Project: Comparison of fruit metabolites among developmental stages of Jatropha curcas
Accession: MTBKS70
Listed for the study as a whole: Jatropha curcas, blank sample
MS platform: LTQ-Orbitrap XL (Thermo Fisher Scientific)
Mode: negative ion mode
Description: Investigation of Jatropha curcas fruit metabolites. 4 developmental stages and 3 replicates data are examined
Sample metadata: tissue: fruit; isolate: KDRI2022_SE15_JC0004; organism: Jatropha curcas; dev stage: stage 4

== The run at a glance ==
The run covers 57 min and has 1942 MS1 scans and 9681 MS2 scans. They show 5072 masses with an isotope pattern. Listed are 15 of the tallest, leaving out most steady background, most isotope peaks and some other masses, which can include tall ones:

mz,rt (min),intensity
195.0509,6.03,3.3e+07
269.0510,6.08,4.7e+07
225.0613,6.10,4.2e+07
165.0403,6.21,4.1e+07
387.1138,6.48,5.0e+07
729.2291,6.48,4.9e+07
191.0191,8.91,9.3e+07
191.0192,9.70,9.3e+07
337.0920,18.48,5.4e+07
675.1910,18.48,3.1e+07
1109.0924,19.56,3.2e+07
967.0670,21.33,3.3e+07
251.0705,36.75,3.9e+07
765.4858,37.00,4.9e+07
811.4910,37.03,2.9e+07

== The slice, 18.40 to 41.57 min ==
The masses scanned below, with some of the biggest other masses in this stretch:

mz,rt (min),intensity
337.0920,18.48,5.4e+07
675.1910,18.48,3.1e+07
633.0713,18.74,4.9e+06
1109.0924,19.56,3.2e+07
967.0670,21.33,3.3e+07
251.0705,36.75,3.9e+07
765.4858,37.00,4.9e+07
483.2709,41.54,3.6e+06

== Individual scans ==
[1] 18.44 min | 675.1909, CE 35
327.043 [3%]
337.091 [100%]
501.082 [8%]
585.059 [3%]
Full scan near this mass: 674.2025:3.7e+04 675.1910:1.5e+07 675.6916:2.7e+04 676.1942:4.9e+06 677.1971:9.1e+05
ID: Composition C32H35O16-; not identified further. This ion alone may not settle the call.

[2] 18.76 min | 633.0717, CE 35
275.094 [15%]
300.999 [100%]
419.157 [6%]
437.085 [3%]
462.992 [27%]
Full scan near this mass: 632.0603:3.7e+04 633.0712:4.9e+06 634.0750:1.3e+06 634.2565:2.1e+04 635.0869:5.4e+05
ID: [M-H]- of C27H22O18: Corilagin, O=C(OC1OC2COC(=O)c3cc(O)c(O)c(O)c3-c3c(cc(O)c(O)c3O)C(=O)OC(C2O)C1O)c1cc(O)c(O)c(O)c1, or an isomer much like it.
Candidates for C27H22O18 [M-H]-, with the chance of each:
- Corilagin, O=C(OC1OC2COC(=O)c3cc(O)c(O)c(O)c3-c3c(cc(O)c(O)c3O)C(=O)OC(C2O)C1O)c1cc(O)c(O)c(O)c1 0.44
- Strictinin, O=C(OC1OC2COC(=O)c3cc(O)c(O)c(O)c3-c3c(cc(O)c(O)c3O)C(=O)OC2C(O)C1O)c1cc(O)c(O)c(O)c1 0.07
- sanguiin h4, O=C(OC1OC(CO)C(O)C2OC(=O)c3cc(O)c(O)c(O)c3-c3c(cc(O)c(O)c3O)C(=O)OC12)c1cc(O)c(O)c(O)c1 0.03
- something else 0.46

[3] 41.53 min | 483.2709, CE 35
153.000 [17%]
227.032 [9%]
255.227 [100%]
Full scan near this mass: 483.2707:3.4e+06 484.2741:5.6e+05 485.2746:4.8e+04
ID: Likely formula C22H45O9P ([M-H]-, ion C22H44O9P-). Likely class: Glycerophospholipids.

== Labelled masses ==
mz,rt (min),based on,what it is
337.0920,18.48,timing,probably an in-source fragment of the molecule that gives 675.1910 (C32H35O16-)
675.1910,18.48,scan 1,probably C32H35O16-
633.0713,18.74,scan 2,"Corilagin or an isomer, C27H22O18 [M-H]-"
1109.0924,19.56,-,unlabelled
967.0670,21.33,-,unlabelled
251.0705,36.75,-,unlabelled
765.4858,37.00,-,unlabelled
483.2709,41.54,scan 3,probably C22H45O9P [M-H]-